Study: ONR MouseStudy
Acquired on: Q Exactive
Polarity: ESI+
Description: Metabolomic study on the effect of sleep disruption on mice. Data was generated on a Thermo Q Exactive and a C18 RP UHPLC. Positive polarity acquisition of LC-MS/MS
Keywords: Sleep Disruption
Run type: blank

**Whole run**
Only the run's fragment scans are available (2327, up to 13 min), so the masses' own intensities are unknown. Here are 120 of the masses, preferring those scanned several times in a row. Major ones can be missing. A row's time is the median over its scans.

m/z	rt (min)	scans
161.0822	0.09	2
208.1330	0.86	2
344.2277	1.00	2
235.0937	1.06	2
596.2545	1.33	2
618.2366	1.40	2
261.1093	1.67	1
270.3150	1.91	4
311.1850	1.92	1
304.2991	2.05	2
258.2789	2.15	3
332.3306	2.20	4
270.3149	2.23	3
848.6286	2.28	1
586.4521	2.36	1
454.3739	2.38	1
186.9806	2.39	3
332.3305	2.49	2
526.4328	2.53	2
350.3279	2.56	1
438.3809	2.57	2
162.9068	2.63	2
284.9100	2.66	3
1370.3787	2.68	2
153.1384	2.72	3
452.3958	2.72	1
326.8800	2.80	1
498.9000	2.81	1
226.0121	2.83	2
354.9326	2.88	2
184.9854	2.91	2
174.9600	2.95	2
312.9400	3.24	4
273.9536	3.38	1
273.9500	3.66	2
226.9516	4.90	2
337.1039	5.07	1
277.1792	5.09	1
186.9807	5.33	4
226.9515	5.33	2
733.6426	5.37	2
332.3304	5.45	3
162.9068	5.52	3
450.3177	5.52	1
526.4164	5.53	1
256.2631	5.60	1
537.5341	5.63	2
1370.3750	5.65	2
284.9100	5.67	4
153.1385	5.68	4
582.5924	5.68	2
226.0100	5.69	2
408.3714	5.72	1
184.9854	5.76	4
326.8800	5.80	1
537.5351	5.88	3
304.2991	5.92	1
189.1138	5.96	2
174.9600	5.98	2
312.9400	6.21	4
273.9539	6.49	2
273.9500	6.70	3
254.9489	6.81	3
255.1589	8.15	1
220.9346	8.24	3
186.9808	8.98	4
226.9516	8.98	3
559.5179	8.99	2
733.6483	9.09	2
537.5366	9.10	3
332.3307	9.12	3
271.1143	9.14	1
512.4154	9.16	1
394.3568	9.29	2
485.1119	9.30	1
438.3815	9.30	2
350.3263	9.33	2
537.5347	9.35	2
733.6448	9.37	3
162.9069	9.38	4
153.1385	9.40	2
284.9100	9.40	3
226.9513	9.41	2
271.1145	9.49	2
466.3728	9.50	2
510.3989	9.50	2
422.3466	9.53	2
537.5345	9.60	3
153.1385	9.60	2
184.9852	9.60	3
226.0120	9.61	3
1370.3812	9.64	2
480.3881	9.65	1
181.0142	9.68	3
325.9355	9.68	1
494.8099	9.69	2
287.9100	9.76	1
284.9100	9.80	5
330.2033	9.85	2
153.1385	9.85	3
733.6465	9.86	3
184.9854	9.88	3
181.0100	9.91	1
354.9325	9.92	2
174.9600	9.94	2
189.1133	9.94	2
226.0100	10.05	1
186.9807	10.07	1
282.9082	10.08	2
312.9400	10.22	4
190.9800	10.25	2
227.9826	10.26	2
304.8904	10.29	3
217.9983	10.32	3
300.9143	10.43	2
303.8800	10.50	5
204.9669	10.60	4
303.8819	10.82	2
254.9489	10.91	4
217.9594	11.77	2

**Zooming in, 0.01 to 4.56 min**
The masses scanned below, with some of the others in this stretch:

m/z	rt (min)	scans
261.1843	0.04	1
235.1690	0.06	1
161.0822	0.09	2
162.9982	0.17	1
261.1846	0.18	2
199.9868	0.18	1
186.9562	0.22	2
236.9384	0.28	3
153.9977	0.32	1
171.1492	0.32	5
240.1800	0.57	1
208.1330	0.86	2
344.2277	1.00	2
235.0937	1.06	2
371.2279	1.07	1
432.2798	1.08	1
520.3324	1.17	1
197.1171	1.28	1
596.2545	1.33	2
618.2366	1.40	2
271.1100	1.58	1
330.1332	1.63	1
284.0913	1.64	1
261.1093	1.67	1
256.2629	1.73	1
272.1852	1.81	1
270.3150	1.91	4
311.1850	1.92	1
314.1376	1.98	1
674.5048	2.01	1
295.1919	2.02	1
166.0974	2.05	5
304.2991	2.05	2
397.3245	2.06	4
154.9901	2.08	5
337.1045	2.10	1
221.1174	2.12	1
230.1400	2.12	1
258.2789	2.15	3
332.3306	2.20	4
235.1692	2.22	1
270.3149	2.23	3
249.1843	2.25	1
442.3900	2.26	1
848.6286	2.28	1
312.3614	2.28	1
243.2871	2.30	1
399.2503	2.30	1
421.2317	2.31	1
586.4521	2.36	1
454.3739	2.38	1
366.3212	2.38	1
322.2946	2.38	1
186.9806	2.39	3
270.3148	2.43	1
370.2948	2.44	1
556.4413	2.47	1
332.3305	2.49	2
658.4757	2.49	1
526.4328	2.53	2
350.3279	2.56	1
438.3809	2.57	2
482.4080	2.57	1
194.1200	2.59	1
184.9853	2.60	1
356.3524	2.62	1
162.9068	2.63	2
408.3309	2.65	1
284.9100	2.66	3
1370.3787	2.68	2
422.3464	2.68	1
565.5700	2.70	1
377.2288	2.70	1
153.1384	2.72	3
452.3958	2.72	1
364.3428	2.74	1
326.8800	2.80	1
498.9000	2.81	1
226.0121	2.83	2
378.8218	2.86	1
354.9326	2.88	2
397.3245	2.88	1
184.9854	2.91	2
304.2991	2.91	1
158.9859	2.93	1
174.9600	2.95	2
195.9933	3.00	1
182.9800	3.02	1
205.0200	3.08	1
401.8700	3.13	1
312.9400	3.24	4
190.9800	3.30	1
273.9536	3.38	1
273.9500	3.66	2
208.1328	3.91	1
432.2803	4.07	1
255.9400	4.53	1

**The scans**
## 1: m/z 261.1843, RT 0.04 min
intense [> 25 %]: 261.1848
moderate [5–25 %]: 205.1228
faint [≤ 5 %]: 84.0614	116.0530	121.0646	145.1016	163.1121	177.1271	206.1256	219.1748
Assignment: Ion C17H25O2+, likely [M+H]+ of C17H24O2; structure open. Confidence 0.83.
Chance of each structure for C17H24O2 [M+H]+: CC(=O)c1cc(C(C)(C)C)c(C=O)c(C(C)(C)C)c1 (in silico) 0.08 | CC(=O)c1cc(C(C)(C)C)c2c(c1)C(C)(C)C(C)O2 0.04 | none of these 0.88
Assigned peaks: 261.1848 = C17H25O2+ (precursor) | 219.1748 = C15H23O+ | 205.1228 = C13H17O2+ | 177.1271 = C12H17O+ | 163.1121 = C11H15O+ | 145.1016 = C11H13+ | 121.0646 = C8H9O+

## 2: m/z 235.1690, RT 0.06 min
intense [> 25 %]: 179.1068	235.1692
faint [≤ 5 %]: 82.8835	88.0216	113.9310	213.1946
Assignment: Ion C15H23O2+, likely [M+H]+ of C15H22O2; structure open. Confidence 0.83.
Assigned peaks: 235.1692 = C15H23O2+ (precursor) | 179.1068 = C11H15O2+

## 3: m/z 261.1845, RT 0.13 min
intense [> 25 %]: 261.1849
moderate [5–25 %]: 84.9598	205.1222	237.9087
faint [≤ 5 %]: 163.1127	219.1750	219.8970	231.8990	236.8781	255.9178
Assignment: Composition C17H25O2+; not identified further. A better scan would help confirm this.

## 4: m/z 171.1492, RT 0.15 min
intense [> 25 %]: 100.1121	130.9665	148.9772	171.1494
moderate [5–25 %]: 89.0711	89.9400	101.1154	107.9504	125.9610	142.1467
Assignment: Ion C9H19N2O+, likely [M+H]+ of C9H18N2O; structure open. Some main peaks are unassigned, so the spectrum may be mixed.

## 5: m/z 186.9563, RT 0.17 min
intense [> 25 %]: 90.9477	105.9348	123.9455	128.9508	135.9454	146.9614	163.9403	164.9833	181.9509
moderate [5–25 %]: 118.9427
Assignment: Likely inorganic or metal-containing ion. Confidence 0.80.

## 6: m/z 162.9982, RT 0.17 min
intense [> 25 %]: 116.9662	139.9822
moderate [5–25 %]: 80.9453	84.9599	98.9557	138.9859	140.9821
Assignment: Likely inorganic or metal-containing ion. Confidence 0.80.

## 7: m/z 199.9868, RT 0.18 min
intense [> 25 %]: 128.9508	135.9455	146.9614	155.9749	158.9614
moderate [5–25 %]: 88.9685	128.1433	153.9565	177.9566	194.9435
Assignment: Likely inorganic or metal-containing ion. Confidence 0.80.

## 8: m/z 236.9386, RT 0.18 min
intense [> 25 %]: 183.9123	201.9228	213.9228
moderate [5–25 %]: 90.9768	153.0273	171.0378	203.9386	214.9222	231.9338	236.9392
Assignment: Likely inorganic or metal-containing ion. Confidence 0.80.

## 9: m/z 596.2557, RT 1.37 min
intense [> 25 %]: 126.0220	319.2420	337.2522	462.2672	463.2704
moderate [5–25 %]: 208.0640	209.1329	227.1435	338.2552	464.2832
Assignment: Tentatively 3-Sulfocholyltaurine, CC(CCC(=O)NCCS(=O)(=O)O)C1CCC2C3C(O)CC4CC(OS(=O)(=O)O)CCC4(C)C3CC(O)C12C or a related isomer (C26H45NO10S2, [M+H]+). Confidence 0.52. Class: Steroids and steroid derivatives.
Chance of each structure for C26H45NO10S2 [M+H]+: 3-Sulfocholyltaurine, CC(CCC(=O)NCCS(=O)(=O)O)C1CCC2C3C(O)CC4CC(OS(=O)(=O)O)CCC4(C)C3CC(O)C12C 0.40 | CC(CCC(=O)NCCS(=O)(=O)O)C1CCC2C3C(OS(=O)(=O)O)CC4CC(O)CCC4(C)C3CC(O)C12C 0.13 | CC(CCC(=O)NCCS(=O)(=O)O)C1CCC2C3C(OS(=O)(=O)O)C(O)C4CC(O)CCC4(C)C3CCC12C 0.06 | none of these 0.41
Assigned peaks: 462.2672 = C22H40NO9+ | 337.2522 = C24H33O+ | 319.2420 = C24H31+ | 227.1435 = C16H19O+ | 209.1329 = C16H17+ | 208.0640 = C7H14NO4S+ | 126.0220 = C2H8NO3S+

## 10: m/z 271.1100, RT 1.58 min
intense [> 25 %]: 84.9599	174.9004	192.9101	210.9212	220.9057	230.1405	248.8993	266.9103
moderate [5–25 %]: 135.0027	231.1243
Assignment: No confident match or formula.

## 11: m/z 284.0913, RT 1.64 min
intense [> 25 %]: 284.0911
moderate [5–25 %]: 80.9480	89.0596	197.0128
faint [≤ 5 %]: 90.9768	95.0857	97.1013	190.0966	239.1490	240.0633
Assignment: No annotation.

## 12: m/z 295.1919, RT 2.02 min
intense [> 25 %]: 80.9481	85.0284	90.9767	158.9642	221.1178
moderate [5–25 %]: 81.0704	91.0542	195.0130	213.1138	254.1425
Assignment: Ion formula probably C17H27O4+. A better scan would help confirm this. Some main peaks are unassigned, so the spectrum may be mixed.

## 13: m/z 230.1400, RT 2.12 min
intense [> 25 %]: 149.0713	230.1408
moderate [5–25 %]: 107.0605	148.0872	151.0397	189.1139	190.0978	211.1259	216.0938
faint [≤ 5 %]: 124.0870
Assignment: Ion formula probably C12H16N5+. A better scan would help confirm this.

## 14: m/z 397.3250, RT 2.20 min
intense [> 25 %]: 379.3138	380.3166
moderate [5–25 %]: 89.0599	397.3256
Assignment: Neutral losses: H2O to 379.3138.

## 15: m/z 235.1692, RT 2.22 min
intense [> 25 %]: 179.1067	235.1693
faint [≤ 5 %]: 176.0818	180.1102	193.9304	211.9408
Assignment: Ion formula probably C15H23O2+. Possibly formed in the source. Confidence 0.87.
Assigned peaks: 235.1693 = C15H23O2+ (precursor) | 179.1067 = C11H15O2+

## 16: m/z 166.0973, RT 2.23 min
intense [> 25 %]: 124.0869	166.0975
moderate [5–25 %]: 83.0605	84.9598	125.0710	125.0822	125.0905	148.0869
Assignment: Ion C8H12N3O+, likely [M+H]+ of C8H11N3O; structure open. Confidence 0.88.
Chance of each structure for C8H11N3O [M+H]+: N-(2,5-dimethylpyrimidin-4-yl)acetamide, CC(=O)Nc1nc(C)ncc1C (in silico) 0.09 | CC(=O)Nc1cnc(C)nc1C (in silico) 0.04 | CC(=O)Nc1nc(C)cnc1C (in silico) 0.04 | none of these 0.83
Assigned peaks: 166.0975 = C8H12N3O+ (precursor) | 148.0869 = C8H10N3+ | 125.0710 = C6H9N2O+ | 124.0869 = C6H10N3+ | 83.0605 = C4H7N2+

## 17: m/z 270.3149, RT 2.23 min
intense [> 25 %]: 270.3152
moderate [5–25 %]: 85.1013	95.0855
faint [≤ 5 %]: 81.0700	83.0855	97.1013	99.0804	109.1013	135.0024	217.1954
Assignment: Composition C18H40N+; not identified further.

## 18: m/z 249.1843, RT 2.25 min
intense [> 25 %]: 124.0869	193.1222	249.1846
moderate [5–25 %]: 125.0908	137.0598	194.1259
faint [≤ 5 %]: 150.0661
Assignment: Ion formula probably C16H25O2+. This spectrum alone may not be enough to confirm it. Confidence 0.53.
Chance of each structure for C16H24O2 [M+H]+: 3',5'-Bis(tert-butyl)-4'-hydroxyacetophenone, CC(=O)c1cc(C(C)(C)C)c(O)c(C(C)(C)C)c1 0.14 | none of these 0.86
Assigned peaks: 249.1846 = C16H25O2+ (precursor) | 193.1222 = C12H17O2+ | 137.0598 = C8H9O2+

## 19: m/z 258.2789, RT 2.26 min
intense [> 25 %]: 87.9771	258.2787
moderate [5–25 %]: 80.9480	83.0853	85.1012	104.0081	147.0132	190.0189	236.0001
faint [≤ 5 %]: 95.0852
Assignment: Ion formula probably C16H36NO+. A better scan would help confirm this.

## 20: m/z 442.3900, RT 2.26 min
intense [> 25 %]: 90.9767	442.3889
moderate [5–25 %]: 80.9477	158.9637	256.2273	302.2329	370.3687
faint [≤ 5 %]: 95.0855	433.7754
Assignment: Ion formula probably C26H52NO4+.

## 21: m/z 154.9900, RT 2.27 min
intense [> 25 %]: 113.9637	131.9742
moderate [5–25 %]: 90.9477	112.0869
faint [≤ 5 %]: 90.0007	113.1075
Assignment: Likely inorganic or metal-containing ion. Confidence 0.80.

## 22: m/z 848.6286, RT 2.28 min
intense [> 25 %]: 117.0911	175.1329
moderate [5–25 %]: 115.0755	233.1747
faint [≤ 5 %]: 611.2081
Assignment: [M+NH4]+ of C42H86O15, probably CC(O)COC(C)COC(C)COC(C)COC(C)COC(C)COC(C)COC(C)COC(C)COC(C)COC(C)COC(C)COC(C)COC(C)CO. Confidence 0.76. Class: Organooxygen compounds.
Chance of each structure for C42H86O15 [M+NH4]+: CC(O)COC(C)COC(C)COC(C)COC(C)COC(C)COC(C)COC(C)COC(C)COC(C)COC(C)COC(C)COC(C)COC(C)CO 0.76 | none of these 0.24
Assigned peaks: 233.1747 = C12H25O4+ | 175.1329 = C9H19O3+ | 117.0911 = C6H13O2+ | 115.0755 = C6H11O2+

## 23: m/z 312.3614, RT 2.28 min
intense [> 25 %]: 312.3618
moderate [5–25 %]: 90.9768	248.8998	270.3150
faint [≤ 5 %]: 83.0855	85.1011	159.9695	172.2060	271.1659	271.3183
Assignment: Ion C21H46N+, likely [M+H]+ of C21H45N; structure open.

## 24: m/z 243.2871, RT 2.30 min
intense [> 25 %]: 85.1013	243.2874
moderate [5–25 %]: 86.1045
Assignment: Composition C16H36N+; not identified further. Confidence 0.98. Class: Organonitrogen compounds. What was isolated is the M+1 isotope of that ion.

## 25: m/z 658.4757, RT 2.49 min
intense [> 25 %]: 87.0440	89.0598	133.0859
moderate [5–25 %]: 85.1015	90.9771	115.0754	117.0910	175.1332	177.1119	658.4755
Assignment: Ion C32H68NO12+, likely [M+NH4]+ of C32H64O12; structure open. A better scan would help confirm this. Confidence 0.89.
Chance of each structure for C32H64O12 [M+NH4]+: CCCCCCCCCCCC(=O)OCCOCCOCCOCCOCCOCCOCCOCCOCCOCCO 0.05 | CCCCCCCCCCOCCOCCOCCOCCOCCOCCOCCOCCOCCOCCOC(C)=O 0.04 | CCCCCCCCCCCCOCCOCCOCCOCCOCCOCCOCCOCCOCCOCC(=O)O 0.03 | CCCCCCCCCCCOCCOCCOCCOCCOCCOCCOCCOCCOCCOCCC(=O)O (in silico) 0.03 | none of these 0.85
Assigned peaks: 658.4755 = C32H68NO12+ (precursor) | 177.1119 = C8H17O4+ | 175.1332 = C9H19O3+ | 133.0859 = C6H13O3+ | 117.0910 = C6H13O2+ | 115.0754 = C6H11O2+ | 89.0598 = C4H9O2+ | 87.0440 = C4H7O2+ | 85.1015 = C6H13+

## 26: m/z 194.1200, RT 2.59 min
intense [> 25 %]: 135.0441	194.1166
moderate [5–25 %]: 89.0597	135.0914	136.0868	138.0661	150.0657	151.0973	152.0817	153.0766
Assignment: Ion formula probably C11H16NO2+.

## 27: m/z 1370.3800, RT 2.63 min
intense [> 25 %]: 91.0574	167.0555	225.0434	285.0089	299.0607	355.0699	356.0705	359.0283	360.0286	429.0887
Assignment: Likely siloxane background ion. Confidence 0.95.

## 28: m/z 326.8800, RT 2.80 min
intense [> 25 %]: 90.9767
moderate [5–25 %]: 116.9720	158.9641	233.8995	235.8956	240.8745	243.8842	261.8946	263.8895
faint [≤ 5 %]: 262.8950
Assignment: Likely inorganic or metal-containing ion. Confidence 0.80.

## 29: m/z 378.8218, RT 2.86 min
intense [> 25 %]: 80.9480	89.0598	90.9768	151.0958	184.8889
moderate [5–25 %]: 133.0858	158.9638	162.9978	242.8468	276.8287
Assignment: Likely inorganic or metal-containing ion. Confidence 0.80.

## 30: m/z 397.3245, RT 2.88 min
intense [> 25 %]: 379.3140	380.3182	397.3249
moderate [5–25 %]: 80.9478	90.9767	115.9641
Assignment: Ranked ion formulas (unconfirmed): C23H45N2OS+, score 0.10. Neutral losses: H2O to 379.3140.

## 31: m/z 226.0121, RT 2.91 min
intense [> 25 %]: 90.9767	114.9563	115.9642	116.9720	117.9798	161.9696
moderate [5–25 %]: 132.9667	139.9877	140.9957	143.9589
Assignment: Likely inorganic or metal-containing ion. Confidence 0.80.

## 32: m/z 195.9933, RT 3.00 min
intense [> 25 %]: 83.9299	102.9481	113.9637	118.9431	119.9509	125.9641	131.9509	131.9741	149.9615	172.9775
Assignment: Likely inorganic or metal-containing ion. Confidence 0.80.

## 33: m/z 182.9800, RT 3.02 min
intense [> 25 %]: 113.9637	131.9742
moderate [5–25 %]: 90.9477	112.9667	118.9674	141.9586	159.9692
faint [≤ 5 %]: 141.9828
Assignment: Likely inorganic or metal-containing ion. Confidence 0.80.

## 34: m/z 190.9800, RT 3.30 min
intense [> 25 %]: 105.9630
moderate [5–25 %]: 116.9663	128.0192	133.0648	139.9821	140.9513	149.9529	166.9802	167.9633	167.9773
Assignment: Likely inorganic or metal-containing ion. Confidence 0.80.

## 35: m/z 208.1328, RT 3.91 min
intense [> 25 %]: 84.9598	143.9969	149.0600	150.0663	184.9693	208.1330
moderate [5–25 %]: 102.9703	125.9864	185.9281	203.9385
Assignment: Ion formula probably C12H18NO2+. Some main peaks are unassigned, so the spectrum may be mixed.

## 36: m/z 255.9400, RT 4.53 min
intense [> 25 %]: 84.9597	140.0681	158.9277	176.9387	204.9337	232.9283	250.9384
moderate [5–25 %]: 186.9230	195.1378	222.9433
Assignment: Likely inorganic or metal-containing ion. Confidence 0.80.

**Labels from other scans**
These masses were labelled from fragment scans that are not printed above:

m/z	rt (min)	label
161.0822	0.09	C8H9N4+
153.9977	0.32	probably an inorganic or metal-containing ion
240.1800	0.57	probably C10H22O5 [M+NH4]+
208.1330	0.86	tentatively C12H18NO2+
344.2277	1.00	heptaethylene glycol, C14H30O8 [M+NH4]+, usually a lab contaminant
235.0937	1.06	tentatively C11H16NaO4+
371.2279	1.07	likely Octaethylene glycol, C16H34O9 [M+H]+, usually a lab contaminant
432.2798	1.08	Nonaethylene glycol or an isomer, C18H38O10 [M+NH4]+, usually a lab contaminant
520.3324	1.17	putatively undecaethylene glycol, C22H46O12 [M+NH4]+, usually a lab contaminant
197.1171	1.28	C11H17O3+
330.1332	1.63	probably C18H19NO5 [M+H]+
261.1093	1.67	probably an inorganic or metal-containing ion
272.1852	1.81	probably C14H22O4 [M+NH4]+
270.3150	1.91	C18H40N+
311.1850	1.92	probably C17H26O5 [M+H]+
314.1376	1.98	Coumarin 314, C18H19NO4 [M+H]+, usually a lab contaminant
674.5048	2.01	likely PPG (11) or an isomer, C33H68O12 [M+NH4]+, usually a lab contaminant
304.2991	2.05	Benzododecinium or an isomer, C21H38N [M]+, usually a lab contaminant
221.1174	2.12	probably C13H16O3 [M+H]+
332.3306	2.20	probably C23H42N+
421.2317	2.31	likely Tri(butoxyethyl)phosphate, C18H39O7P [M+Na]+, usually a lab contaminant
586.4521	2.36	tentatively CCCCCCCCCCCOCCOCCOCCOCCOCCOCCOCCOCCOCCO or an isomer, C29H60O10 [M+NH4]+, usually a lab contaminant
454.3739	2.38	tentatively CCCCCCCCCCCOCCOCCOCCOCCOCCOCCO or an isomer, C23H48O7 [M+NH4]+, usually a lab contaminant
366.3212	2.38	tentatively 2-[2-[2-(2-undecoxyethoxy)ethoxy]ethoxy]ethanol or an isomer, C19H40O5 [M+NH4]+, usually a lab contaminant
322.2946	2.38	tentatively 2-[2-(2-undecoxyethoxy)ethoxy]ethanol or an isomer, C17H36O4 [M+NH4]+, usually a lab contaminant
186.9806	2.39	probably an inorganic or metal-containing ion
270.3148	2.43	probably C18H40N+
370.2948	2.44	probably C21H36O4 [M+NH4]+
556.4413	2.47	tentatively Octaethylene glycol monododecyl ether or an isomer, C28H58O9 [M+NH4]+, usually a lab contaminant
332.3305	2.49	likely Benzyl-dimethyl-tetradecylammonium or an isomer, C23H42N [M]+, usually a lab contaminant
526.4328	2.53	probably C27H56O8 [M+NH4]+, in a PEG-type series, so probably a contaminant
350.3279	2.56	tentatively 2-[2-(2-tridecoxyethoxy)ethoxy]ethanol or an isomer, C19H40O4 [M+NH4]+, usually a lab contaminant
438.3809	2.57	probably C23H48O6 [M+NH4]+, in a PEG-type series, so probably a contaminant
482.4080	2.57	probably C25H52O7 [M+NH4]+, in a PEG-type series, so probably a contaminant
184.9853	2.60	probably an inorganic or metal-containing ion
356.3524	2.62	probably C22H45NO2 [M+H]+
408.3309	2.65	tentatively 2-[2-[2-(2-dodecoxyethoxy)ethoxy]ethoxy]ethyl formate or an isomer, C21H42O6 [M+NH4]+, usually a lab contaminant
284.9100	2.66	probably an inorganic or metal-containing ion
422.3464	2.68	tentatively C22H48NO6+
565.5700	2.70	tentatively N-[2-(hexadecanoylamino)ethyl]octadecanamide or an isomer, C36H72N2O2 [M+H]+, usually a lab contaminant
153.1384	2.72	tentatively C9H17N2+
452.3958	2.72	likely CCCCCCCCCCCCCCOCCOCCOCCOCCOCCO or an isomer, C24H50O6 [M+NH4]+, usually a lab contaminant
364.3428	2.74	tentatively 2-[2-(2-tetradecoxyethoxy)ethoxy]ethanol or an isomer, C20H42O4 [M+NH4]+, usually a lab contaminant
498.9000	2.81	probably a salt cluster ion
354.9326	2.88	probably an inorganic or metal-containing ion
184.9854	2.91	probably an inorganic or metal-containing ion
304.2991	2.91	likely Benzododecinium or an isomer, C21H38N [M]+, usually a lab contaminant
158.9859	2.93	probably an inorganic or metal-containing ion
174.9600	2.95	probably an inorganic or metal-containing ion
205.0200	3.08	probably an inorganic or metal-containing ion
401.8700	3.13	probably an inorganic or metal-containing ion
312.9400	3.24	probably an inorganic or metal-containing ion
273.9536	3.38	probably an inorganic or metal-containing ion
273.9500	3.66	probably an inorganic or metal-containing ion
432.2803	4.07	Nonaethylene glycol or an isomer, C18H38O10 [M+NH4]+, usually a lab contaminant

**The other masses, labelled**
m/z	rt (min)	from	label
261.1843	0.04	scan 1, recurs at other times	probably C17H24O2 [M+H]+ (perhaps background, or a peak's tail)
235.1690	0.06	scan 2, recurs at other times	probably C15H22O2 [M+H]+ (perhaps background, or a peak's tail)
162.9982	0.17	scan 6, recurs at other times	probably an inorganic or metal-containing ion (perhaps background, or a peak's tail)
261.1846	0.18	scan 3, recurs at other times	probably C17H25O2+ (perhaps background, or a peak's tail)
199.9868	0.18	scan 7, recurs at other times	probably an inorganic or metal-containing ion (perhaps background, or a peak's tail)
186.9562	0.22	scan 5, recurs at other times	probably an inorganic or metal-containing ion (perhaps background, or a peak's tail)
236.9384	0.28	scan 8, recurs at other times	probably an inorganic or metal-containing ion (perhaps background, or a peak's tail)
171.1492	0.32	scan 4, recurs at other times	probably C9H18N2O [M+H]+ (the spectrum may be mixed) (perhaps background, or a peak's tail)
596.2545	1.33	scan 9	tentatively 3-Sulfocholyltaurine or an isomer, C26H45NO10S2 [M+H]+
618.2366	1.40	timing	probably [M+Na]+ of the molecule that gives 596.2545 (tentatively 3-Sulfocholyltaurine or an isomer)
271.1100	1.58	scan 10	not assigned
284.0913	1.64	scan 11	not assigned
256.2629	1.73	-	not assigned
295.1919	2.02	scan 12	tentatively C17H27O4+ (the spectrum may be mixed)
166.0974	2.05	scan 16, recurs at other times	probably C8H11N3O [M+H]+ (perhaps background, or a peak's tail)
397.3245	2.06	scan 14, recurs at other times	not assigned (perhaps background, or a peak's tail)
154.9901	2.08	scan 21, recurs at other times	probably an inorganic or metal-containing ion (perhaps background, or a peak's tail)
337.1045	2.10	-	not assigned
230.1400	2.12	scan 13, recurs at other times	tentatively C12H16N5+ (perhaps background, or a peak's tail)
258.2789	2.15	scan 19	tentatively C16H36NO+
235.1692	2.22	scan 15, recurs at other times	tentatively C15H23O2+ (perhaps background, or a peak's tail)
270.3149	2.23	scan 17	probably C18H40N+
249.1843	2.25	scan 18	tentatively C16H25O2+
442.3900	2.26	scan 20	tentatively C26H52NO4+
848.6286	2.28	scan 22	likely CC(O)COC(C)COC(C)COC(C)COC(C)COC(C)COC(C)COC(C)COC(C)COC(C)COC(C)COC(C)COC(C)COC(C)CO, C42H86O15 [M+NH4]+, usually a lab contaminant
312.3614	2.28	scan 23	probably C21H45N [M+H]+
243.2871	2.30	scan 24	perhaps an isotope peak of C16H36N+
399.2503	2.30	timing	probably [M+H]+ of the molecule that gives 421.2317 (likely Tri(butoxyethyl)phosphate), usually a lab contaminant
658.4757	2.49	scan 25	probably C32H64O12 [M+NH4]+
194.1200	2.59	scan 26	tentatively C11H16NO2+
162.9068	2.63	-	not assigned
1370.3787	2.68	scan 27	probably a siloxane background ion
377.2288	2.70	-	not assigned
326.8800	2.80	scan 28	probably an inorganic or metal-containing ion
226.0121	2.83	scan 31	probably an inorganic or metal-containing ion
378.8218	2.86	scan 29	probably an inorganic or metal-containing ion
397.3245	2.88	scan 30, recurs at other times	not assigned (perhaps background, or a peak's tail)
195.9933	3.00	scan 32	probably an inorganic or metal-containing ion
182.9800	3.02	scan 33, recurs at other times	probably an inorganic or metal-containing ion (perhaps background, or a peak's tail)
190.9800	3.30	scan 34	probably an inorganic or metal-containing ion
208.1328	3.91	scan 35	tentatively C12H18NO2+ (the spectrum may be mixed)
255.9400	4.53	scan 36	probably an inorganic or metal-containing ion

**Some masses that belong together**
- At 1.33 min, 2 masses probably come from one molecule, tentatively 3-Sulfocholyltaurine or an isomer (C26H45NO10S2): 596.2545 [M+H]+ and 618.2366 [M+Na]+.
- At 2.31 min, 2 masses probably come from one molecule, likely Tri(butoxyethyl)phosphate (C18H39O7P), usually a lab contaminant: 421.2317 [M+Na]+ and 399.2503 [M+H]+.